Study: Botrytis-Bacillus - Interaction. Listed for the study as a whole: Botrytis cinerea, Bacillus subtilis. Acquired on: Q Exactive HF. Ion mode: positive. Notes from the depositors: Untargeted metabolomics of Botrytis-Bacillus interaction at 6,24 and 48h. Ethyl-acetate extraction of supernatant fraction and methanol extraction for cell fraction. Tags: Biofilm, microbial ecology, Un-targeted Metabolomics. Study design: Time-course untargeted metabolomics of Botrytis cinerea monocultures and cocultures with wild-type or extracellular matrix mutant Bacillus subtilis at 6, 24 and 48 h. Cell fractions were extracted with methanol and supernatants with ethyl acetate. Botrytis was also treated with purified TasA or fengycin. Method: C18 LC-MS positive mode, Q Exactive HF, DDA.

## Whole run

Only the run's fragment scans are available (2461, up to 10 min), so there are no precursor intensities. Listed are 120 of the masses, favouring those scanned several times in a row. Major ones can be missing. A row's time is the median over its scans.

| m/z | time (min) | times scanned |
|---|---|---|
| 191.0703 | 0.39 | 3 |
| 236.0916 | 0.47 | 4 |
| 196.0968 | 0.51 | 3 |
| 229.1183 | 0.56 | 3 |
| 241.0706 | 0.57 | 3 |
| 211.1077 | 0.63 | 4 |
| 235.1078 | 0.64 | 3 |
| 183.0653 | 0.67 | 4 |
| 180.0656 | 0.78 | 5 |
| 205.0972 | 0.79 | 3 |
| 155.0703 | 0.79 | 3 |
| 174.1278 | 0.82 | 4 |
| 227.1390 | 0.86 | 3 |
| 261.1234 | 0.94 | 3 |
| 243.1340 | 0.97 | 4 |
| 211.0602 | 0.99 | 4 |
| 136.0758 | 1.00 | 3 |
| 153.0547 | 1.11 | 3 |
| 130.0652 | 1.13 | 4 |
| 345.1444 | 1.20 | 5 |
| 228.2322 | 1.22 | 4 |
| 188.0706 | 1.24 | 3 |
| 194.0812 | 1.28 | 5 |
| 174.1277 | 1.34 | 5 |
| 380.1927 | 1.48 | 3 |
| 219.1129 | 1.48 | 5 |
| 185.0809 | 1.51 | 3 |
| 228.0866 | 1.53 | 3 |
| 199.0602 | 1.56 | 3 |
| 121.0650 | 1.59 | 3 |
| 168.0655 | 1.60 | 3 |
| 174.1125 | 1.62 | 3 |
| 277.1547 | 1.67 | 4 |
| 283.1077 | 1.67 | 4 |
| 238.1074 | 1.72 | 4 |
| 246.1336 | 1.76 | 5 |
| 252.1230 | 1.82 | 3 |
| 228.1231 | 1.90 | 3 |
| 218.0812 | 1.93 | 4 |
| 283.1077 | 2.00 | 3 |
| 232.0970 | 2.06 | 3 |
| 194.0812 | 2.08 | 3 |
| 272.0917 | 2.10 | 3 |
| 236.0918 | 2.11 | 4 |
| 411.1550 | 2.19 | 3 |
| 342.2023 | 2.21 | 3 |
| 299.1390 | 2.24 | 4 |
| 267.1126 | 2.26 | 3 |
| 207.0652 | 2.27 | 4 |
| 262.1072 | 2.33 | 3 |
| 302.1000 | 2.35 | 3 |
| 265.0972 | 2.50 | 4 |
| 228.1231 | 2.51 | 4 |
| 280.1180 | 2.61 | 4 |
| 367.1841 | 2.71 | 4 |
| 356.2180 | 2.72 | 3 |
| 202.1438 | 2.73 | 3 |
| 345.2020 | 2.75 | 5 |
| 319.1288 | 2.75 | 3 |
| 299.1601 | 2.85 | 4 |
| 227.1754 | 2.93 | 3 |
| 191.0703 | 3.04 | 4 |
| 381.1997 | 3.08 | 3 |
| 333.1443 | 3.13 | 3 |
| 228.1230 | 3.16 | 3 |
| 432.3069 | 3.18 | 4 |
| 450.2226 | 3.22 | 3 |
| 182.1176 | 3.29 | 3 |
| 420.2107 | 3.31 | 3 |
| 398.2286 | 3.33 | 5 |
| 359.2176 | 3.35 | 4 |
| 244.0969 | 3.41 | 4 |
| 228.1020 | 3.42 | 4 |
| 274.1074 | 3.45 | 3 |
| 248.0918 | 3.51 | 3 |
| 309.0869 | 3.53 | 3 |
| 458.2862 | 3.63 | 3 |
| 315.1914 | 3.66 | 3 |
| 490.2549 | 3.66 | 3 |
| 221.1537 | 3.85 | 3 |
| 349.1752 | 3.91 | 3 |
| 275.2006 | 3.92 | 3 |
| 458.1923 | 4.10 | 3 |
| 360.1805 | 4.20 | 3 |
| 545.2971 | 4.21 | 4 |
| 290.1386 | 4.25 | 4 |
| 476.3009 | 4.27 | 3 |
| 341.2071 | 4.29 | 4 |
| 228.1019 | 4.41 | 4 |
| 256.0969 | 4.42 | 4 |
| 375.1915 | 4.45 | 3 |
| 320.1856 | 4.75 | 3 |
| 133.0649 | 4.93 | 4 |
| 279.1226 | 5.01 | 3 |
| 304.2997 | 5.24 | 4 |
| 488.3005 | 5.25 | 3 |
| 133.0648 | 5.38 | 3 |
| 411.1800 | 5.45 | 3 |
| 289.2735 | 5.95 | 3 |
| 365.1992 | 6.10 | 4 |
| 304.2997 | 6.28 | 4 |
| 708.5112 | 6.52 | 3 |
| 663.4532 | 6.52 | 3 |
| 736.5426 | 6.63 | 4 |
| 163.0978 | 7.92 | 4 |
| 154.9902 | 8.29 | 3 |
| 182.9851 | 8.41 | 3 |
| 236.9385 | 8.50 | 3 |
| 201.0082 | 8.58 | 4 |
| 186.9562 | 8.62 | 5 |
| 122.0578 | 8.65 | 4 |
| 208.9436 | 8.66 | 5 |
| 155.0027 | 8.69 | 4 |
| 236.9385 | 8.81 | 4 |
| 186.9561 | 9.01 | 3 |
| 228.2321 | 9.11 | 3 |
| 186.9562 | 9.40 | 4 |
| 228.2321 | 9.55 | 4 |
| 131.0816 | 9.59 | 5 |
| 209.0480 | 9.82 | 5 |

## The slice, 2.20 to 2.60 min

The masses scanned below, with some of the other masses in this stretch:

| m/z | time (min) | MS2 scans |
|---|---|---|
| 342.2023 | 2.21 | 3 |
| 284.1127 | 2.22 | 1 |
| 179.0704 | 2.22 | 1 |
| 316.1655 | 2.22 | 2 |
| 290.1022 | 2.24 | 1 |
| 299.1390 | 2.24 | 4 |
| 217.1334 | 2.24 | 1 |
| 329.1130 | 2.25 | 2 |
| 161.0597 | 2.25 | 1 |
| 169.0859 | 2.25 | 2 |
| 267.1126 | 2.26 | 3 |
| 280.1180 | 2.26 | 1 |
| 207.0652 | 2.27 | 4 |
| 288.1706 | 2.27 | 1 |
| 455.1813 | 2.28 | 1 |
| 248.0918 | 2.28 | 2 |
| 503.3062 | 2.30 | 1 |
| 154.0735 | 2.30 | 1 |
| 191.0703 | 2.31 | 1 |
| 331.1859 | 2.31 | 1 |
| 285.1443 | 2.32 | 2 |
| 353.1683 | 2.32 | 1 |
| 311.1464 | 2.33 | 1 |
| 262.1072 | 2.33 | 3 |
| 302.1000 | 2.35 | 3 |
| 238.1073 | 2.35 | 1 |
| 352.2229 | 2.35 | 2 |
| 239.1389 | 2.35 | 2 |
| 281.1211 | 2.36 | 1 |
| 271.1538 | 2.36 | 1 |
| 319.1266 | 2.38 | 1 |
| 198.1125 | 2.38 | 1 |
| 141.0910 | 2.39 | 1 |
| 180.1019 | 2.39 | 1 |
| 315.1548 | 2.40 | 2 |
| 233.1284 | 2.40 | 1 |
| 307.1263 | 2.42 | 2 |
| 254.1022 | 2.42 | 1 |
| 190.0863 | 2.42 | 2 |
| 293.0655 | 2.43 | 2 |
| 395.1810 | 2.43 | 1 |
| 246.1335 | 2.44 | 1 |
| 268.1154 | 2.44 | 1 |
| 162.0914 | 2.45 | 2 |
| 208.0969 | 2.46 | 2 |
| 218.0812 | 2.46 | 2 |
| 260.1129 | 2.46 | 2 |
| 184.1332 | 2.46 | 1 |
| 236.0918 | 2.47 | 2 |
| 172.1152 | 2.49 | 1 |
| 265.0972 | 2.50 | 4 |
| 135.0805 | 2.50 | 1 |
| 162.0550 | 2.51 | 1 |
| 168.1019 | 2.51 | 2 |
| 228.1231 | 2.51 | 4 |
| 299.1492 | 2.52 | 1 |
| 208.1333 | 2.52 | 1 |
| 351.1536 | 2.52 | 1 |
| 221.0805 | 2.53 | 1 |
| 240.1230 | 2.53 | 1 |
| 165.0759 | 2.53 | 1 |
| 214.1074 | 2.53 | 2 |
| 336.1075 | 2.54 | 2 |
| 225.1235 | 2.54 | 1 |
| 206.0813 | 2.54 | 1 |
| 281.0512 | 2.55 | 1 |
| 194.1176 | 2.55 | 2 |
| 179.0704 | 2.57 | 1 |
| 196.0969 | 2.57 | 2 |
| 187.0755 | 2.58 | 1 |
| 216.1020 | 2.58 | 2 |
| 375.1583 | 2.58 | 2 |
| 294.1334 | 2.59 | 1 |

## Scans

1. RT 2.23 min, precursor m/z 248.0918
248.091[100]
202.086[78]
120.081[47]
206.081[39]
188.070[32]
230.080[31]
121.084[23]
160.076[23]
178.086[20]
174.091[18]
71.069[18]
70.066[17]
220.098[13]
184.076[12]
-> Fragments: 206.081 C11H12NO3+, 202.086 C12H12NO2+, 188.070 C11H10NO2+, 120.081 C8H10N+. Composition C13H14NO4+; not identified further.

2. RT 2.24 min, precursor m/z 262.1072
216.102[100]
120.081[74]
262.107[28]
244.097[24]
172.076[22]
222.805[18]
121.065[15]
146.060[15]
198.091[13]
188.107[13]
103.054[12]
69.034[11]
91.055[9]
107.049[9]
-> Peaks explained: 244.097 C14H14NO3+, 216.102 C13H14NO2+, 172.076 C11H10NO+, 120.081 C8H10N+. Composition C14H16NO4+; not identified further. Likely class: Carboxylic acids and derivatives.

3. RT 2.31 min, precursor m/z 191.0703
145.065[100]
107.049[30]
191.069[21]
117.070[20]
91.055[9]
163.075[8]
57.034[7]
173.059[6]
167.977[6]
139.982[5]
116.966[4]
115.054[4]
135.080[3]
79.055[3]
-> Assigned ions: 145.065 C10H9O+, 107.049 C7H7O+. Composition C11H11O3+; not identified further.

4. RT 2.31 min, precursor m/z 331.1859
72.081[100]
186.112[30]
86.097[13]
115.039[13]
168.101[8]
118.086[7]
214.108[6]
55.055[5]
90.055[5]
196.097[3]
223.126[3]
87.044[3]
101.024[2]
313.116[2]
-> C15H27N2O6+; most likely C15H26N2O6 as [M+H]+. No structure assigned. Likely class: Carboxylic acids and derivatives.

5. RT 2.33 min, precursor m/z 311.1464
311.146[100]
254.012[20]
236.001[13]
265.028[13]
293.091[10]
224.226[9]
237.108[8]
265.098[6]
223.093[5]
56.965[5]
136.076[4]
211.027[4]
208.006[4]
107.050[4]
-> Low-mass fragments fit 136.076 C8H10NO+, 107.050 C7H7O+. Formula: undetermined. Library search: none.

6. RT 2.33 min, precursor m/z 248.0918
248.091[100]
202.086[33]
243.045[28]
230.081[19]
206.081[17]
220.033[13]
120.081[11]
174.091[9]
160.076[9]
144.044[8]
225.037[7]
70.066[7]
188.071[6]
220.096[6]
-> Assigned ions: 230.081 C13H12NO3+, 202.086 C12H12NO2+, 174.091 C11H12NO+, 160.076 C10H10NO+, 144.044 C9H6NO+, 120.081 C8H10N+. Composition C13H14NO4+; not identified further.

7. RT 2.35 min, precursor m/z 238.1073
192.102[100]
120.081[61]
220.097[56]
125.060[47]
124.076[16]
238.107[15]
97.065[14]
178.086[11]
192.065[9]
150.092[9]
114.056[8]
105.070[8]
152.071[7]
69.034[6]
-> Peaks explained: 192.102 C11H14NO2+, 120.081 C8H10N+. Composition C12H16NO4+; not identified further.

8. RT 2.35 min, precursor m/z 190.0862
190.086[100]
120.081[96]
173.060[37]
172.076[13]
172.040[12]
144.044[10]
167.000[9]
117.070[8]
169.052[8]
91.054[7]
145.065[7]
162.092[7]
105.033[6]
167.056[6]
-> Composition C11H12NO2+; not identified further.

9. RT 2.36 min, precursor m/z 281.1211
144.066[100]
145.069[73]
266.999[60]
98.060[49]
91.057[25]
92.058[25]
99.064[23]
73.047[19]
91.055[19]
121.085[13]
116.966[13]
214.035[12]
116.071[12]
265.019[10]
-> Ion formula probably C14H18NO5+. What was isolated is the M+1 isotope of that ion.

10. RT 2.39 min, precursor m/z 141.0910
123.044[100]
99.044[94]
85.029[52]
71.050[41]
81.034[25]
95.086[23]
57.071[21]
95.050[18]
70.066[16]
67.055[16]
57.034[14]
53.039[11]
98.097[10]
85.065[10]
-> Losses from the precursor: C3H6 to 99.044, CH2O2 to 95.086, C2H6O to 95.050, C4H8 to 85.029. Low-mass fragments fit 99.044 C5H7O2+, 95.086 C7H11+, 85.029 C4H5O2+, 81.034 C5H5O+, 71.050 C4H7O+. Formula: undetermined. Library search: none.

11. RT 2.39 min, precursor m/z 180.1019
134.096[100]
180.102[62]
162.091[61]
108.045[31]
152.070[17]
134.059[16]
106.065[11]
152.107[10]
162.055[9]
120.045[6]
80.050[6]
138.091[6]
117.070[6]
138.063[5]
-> Assigned product ions: 162.091 C10H12NO+, 134.096 C9H12N+, 108.045 C6H6NO+. Composition C10H14NO2+; not identified further.

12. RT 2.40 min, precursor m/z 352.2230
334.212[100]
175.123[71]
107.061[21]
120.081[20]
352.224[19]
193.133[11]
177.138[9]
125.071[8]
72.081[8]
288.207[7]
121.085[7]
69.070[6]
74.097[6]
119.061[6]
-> Losses from the precursor: H2O to 334.212. Peaks explained: 193.133 C11H17N2O+, 177.138 C11H17N2+, 175.123 C11H15N2+, 125.071 C6H9N2O+, 120.081 C8H10N+, 107.061 C6H7N2+. C18H30N3O4+; most likely C18H29N3O4 as [M+H]+. No structure assigned. Likely class: Carboxylic acids and derivatives.

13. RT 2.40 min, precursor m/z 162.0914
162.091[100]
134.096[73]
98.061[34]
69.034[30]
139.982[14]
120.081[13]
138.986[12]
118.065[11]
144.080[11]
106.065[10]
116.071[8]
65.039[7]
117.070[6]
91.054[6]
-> Fragment formulas: 134.096 C9H12N+, 98.061 C5H8NO+. Composition C10H12NO+; not identified further.

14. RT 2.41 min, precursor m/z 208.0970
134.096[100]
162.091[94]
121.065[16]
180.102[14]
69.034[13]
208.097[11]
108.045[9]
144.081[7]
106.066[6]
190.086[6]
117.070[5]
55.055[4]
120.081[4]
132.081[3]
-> Fragments: 180.102 C10H14NO2+, 162.091 C10H12NO+, 134.096 C9H12N+, 121.065 C8H9O+. Composition C11H14NO3+; not identified further.

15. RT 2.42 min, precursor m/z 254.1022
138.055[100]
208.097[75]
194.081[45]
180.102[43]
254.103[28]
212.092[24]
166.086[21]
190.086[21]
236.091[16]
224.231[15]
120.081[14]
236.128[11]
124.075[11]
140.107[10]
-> Fragment formulas: 208.097 C11H14NO3+, 194.081 C10H12NO3+, 180.102 C10H14NO2+, 138.055 C7H8NO2+. C12H16NO5+; most likely C12H15NO5 as [M+H]+. No structure assigned.

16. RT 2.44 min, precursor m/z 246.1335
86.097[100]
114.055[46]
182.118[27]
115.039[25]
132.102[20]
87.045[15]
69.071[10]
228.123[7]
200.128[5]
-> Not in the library, but it fragments like 2-(3-carboxypropanoylamino)-3-methylpentanoic acid (CCC(C)C(NC(=O)CCC(=O)O)C(=O)O) offset by +14.0157 = +CH2. Likely C11H19NO5, observed as [M+H]+. Probably one more CH2 (methylated form or homolog); the site is not known.

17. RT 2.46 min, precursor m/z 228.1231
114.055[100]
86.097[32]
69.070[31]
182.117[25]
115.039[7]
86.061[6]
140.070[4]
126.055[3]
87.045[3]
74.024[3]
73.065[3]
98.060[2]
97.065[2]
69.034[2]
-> Elutes with scan 16, and the two masses fit one molecule, C11H19NO5, as [M+H]+ there and [M+H-H2O]+ here. That would make the ion C11H18NO4+.
Structure candidates, most likely first:
  CCC(C)C(C(=O)O)N1C(=O)CC(C)C1=O as [M+H]+: 6%
  CCC(C)C(NC(=O)C(C)CC(=O)O)C(=O)O as [M+H-H2O]+ (in silico): 4%
  not listed: 90%

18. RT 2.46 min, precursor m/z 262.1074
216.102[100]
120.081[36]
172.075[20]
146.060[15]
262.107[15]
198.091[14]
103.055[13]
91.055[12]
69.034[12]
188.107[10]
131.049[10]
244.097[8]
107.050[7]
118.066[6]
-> Fragments: 216.102 C13H14NO2+, 172.075 C11H10NO+, 146.060 C9H8NO+, 120.081 C8H10N+. Composition C14H16NO4+; not identified further. Likely class: Carboxylic acids and derivatives.
Structure candidates for C14H15NO4 [M+H]+, most likely first:
  CC1CC(=O)N(C(Cc2ccccc2)C(=O)O)C1=O: 16%
  not listed: 84%

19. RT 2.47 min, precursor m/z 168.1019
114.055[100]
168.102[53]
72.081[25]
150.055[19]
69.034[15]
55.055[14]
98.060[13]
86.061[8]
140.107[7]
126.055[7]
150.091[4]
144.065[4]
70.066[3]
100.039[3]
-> Peaks explained: 114.055 C5H8NO2+, 72.081 C4H10N+. Composition C9H14NO2+; not identified further.

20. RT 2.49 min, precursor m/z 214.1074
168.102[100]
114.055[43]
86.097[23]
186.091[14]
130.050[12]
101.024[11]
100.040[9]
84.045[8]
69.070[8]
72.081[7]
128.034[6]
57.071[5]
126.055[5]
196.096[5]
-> Fragments: 168.102 C9H14NO2+, 130.050 C5H8NO3+, 114.055 C5H8NO2+, 86.097 C5H12N+. Composition C10H16NO4+; not identified further.

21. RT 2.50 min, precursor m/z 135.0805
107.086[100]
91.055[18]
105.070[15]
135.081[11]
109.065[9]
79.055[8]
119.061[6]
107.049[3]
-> Composition C9H11O+; not identified further.

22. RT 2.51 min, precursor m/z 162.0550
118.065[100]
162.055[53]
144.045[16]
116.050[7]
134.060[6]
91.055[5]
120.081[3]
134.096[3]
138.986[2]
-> Neutral losses: H2O (water) to 144.045, CO (carbon monoxide) to 134.060, CO2 (carbon dioxide) to 118.065. Indole-3-carboxylic acid, C9H7NO2, [M+H]+, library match (level 2). SMILES O=C(O)c1c[nH]c2ccccc12. (Organoheterocyclic compounds > Indoles and derivatives)

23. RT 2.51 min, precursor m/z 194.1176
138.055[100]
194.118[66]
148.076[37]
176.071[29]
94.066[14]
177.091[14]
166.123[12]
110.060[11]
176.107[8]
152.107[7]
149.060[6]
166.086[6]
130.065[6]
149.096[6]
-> Assigned product ions: 148.076 C9H10NO+, 138.055 C7H8NO2+, 94.066 C6H8N+. Composition C11H16NO2+; not identified further.

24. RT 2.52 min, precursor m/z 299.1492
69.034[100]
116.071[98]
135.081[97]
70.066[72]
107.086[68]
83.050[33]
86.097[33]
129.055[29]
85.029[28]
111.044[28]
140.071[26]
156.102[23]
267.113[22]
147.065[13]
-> Low-mass fragments fit 135.081 C9H11O+, 116.071 C5H10NO2+, 107.086 C8H11+, 83.050 C5H7O+, 69.034 C4H5O+. Formula: undetermined. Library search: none.

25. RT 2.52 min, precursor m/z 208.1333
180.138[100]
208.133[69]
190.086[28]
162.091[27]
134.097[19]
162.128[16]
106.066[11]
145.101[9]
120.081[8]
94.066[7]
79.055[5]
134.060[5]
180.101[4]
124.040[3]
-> Assigned product ions: 180.138 C11H18NO+, 162.091 C10H12NO+, 134.097 C9H12N+. Composition C12H18NO2+; not identified further. Likely class: Pyridines and derivatives.

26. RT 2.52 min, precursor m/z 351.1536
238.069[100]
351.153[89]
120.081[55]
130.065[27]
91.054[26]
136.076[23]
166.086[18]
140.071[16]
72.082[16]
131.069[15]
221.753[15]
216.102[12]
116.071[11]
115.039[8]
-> Ion formula probably C15H24N2NaO6+. This ion alone may not settle the call.

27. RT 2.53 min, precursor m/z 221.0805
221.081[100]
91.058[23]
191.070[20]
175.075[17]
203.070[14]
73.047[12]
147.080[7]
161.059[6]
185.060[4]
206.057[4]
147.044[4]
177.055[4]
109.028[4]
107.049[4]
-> Losses from the precursor: H2O to 203.070, CH2O to 191.070, CH2O2 to 175.075, C2H2O3 to 147.080. Assigned ions: 203.070 C12H11O3+, 191.070 C11H11O3+, 185.060 C12H9O2+, 175.075 C11H11O2+, 161.059 C10H9O2+, 147.080 C10H11O+. C12H13O4+; most likely C12H12O4 as [M+H]+. No structure assigned.

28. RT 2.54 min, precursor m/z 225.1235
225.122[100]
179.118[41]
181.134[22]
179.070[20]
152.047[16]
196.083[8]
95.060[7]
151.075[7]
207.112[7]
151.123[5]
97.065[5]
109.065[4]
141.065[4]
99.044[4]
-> Losses from the precursor: H2O to 207.112, CO2 to 181.134, CH2O2 to 179.118, C2H2O3 to 151.123. Fragments: 181.134 C10H17N2O+, 179.118 C10H15N2O+, 179.070 C10H11O3+, 95.060 C5H7N2+. C11H17N2O3+; most likely C11H16N2O3 as [M+H]+. No structure assigned.

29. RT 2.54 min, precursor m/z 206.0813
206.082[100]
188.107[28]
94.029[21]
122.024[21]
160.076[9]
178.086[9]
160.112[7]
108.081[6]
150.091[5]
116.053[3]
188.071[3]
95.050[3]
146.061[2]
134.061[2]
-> Losses from the precursor: H2O to 188.071, CO to 178.086, CH2O2 to 160.076. Assigned product ions: 178.086 C10H12NO2+, 160.076 C10H10NO+, 150.091 C9H12NO+, 122.024 C6H4NO2+, 108.081 C7H10N+, 94.029 C5H4NO+. Composition C11H12NO3+; not identified further.

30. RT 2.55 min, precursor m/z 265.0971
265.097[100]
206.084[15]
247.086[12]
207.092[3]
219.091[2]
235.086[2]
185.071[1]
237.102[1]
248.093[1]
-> Losses from the precursor: H2O to 247.086, CH2O to 235.086. Assigned product ions: 247.086 C16H11N2O+, 235.086 C15H11N2O+, 207.092 C14H11N2+, 185.071 C11H9N2O+. [M+H]+ of C16H12N2O2, probably Perlolyrine, OCc1ccc(-c2nccc3c2[nH]c2ccccc23)o1.
Structure candidates for C16H12N2O2 [M+H]+, most likely first:
  Perlolyrine, OCc1ccc(-c2nccc3c2[nH]c2ccccc23)o1: 73%
  not listed: 27%

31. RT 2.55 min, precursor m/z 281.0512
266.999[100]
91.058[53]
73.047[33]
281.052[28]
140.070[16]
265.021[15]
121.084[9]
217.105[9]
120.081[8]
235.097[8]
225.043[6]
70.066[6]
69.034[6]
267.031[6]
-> Likely siloxane background ion.

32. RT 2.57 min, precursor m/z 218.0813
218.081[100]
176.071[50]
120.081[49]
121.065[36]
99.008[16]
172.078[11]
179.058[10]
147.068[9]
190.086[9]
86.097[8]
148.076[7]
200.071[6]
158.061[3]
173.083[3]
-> Peaks explained: 176.071 C10H10NO2+, 121.065 C8H9O+, 120.081 C8H10N+. Composition C12H12NO3+; not identified further.

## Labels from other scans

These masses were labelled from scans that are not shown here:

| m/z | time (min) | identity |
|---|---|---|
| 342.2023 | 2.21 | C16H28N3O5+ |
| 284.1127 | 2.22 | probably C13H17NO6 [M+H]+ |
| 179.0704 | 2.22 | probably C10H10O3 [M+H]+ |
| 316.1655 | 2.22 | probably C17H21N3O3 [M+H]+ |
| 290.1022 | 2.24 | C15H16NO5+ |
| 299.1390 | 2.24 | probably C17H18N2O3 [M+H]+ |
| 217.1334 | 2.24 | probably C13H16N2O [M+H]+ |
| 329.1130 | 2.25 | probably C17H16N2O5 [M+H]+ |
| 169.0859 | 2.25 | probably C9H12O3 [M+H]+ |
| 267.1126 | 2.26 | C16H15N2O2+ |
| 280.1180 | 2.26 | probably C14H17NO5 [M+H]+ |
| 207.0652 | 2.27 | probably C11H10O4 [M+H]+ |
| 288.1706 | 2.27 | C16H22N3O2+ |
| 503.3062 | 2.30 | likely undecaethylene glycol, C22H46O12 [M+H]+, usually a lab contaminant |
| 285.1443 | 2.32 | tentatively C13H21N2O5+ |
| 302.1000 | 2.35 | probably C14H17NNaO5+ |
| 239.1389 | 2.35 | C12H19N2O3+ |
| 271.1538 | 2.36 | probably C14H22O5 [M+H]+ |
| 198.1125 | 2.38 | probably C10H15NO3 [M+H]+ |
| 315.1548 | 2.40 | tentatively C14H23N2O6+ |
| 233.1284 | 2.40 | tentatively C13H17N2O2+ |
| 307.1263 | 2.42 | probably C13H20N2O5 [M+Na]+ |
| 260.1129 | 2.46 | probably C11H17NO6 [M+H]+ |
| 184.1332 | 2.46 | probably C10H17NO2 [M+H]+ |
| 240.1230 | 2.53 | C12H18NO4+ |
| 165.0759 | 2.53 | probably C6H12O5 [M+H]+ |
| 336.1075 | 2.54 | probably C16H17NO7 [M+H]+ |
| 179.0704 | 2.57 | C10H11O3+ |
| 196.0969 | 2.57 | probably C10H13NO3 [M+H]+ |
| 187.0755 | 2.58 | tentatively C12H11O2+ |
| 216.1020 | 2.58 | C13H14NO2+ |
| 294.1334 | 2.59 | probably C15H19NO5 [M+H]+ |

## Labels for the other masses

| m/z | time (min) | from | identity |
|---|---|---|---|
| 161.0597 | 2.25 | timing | probably [M+H-H2O]+ of the molecule that gives 179.0704 (C10H10O3) |
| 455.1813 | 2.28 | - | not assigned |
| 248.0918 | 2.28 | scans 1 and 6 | C13H14NO4+ |
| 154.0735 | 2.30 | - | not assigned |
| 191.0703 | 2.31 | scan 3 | C11H11O3+ |
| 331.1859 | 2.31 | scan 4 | probably C15H26N2O6 [M+H]+ |
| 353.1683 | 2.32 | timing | probably [M+Na]+ of the molecule that gives 331.1859 (C15H26N2O6) |
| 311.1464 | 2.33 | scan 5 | not assigned |
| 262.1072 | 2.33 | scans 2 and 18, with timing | probably [M+H-H2O]+ of the molecule that gives 280.1180 (C14H17NO5) |
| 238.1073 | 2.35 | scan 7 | C12H16NO4+ |
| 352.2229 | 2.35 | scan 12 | probably C18H29N3O4 [M+H]+ |
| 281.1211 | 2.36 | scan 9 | perhaps an isotope peak of C14H18NO5+ |
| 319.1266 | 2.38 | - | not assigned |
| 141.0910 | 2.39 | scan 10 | not assigned |
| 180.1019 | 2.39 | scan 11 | C10H14NO2+ |
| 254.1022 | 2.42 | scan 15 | probably C12H15NO5 [M+H]+ |
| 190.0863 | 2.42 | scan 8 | C11H12NO2+ |
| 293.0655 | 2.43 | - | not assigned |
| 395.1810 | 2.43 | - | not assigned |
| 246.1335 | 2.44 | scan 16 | probably C11H19NO5 [M+H]+ |
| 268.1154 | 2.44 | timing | probably [M+Na]+ of the molecule that gives 246.1335 (C11H19NO5) |
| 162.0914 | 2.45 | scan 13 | C10H12NO+ |
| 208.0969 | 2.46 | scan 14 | C11H14NO3+ |
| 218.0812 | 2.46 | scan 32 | C12H12NO3+ |
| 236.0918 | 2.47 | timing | probably [M+H-H2O]+ of the molecule that gives 254.1022 (C12H15NO5) |
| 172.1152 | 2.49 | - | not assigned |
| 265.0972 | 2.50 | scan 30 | likely Perlolyrine, C16H12N2O2 [M+H]+ |
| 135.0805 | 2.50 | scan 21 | C9H11O+ |
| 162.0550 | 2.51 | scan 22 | putatively Indole-3-carboxylic acid, C9H7NO2 [M+H]+ |
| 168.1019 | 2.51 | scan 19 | C9H14NO2+ |
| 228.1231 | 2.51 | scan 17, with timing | probably [M+H-H2O]+ of the molecule that gives 246.1335 (C11H19NO5) |
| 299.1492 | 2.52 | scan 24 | not assigned |
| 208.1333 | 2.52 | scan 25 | C12H18NO2+ |
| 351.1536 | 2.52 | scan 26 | tentatively C15H24N2NaO6+ |
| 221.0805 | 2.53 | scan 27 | probably C12H12O4 [M+H]+ |
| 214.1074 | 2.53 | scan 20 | C10H16NO4+ |
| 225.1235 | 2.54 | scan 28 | probably C11H16N2O3 [M+H]+ |
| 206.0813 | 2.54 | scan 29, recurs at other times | C11H12NO3+ (perhaps background, or a peak's tail) |
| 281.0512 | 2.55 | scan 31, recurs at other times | probably a siloxane background ion (perhaps background, or a peak's tail) |
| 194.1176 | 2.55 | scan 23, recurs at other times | C11H16NO2+ (perhaps background, or a peak's tail) |
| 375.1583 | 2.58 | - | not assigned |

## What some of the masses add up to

- At 2.22 min, 2 masses probably come from one molecule, C10H10O3: 179.0704 [M+H]+ and 161.0597 [M+H-H2O]+.
- At 2.26 min, 2 masses probably come from one molecule, C14H17NO5: 280.1180 [M+H]+ and 262.1072 [M+H-H2O]+.
- At 2.31 min, 2 masses probably come from one molecule, C15H26N2O6: 331.1859 [M+H]+ and 353.1683 [M+Na]+.
- At 2.42 min, 2 masses probably come from one molecule, C12H15NO5: 254.1022 [M+H]+ and 236.0918 [M+H-H2O]+.
- At 2.44 min, 3 masses probably come from one molecule, C11H19NO5: 246.1335 [M+H]+, 268.1154 [M+Na]+ and 228.1231 [M+H-H2O]+.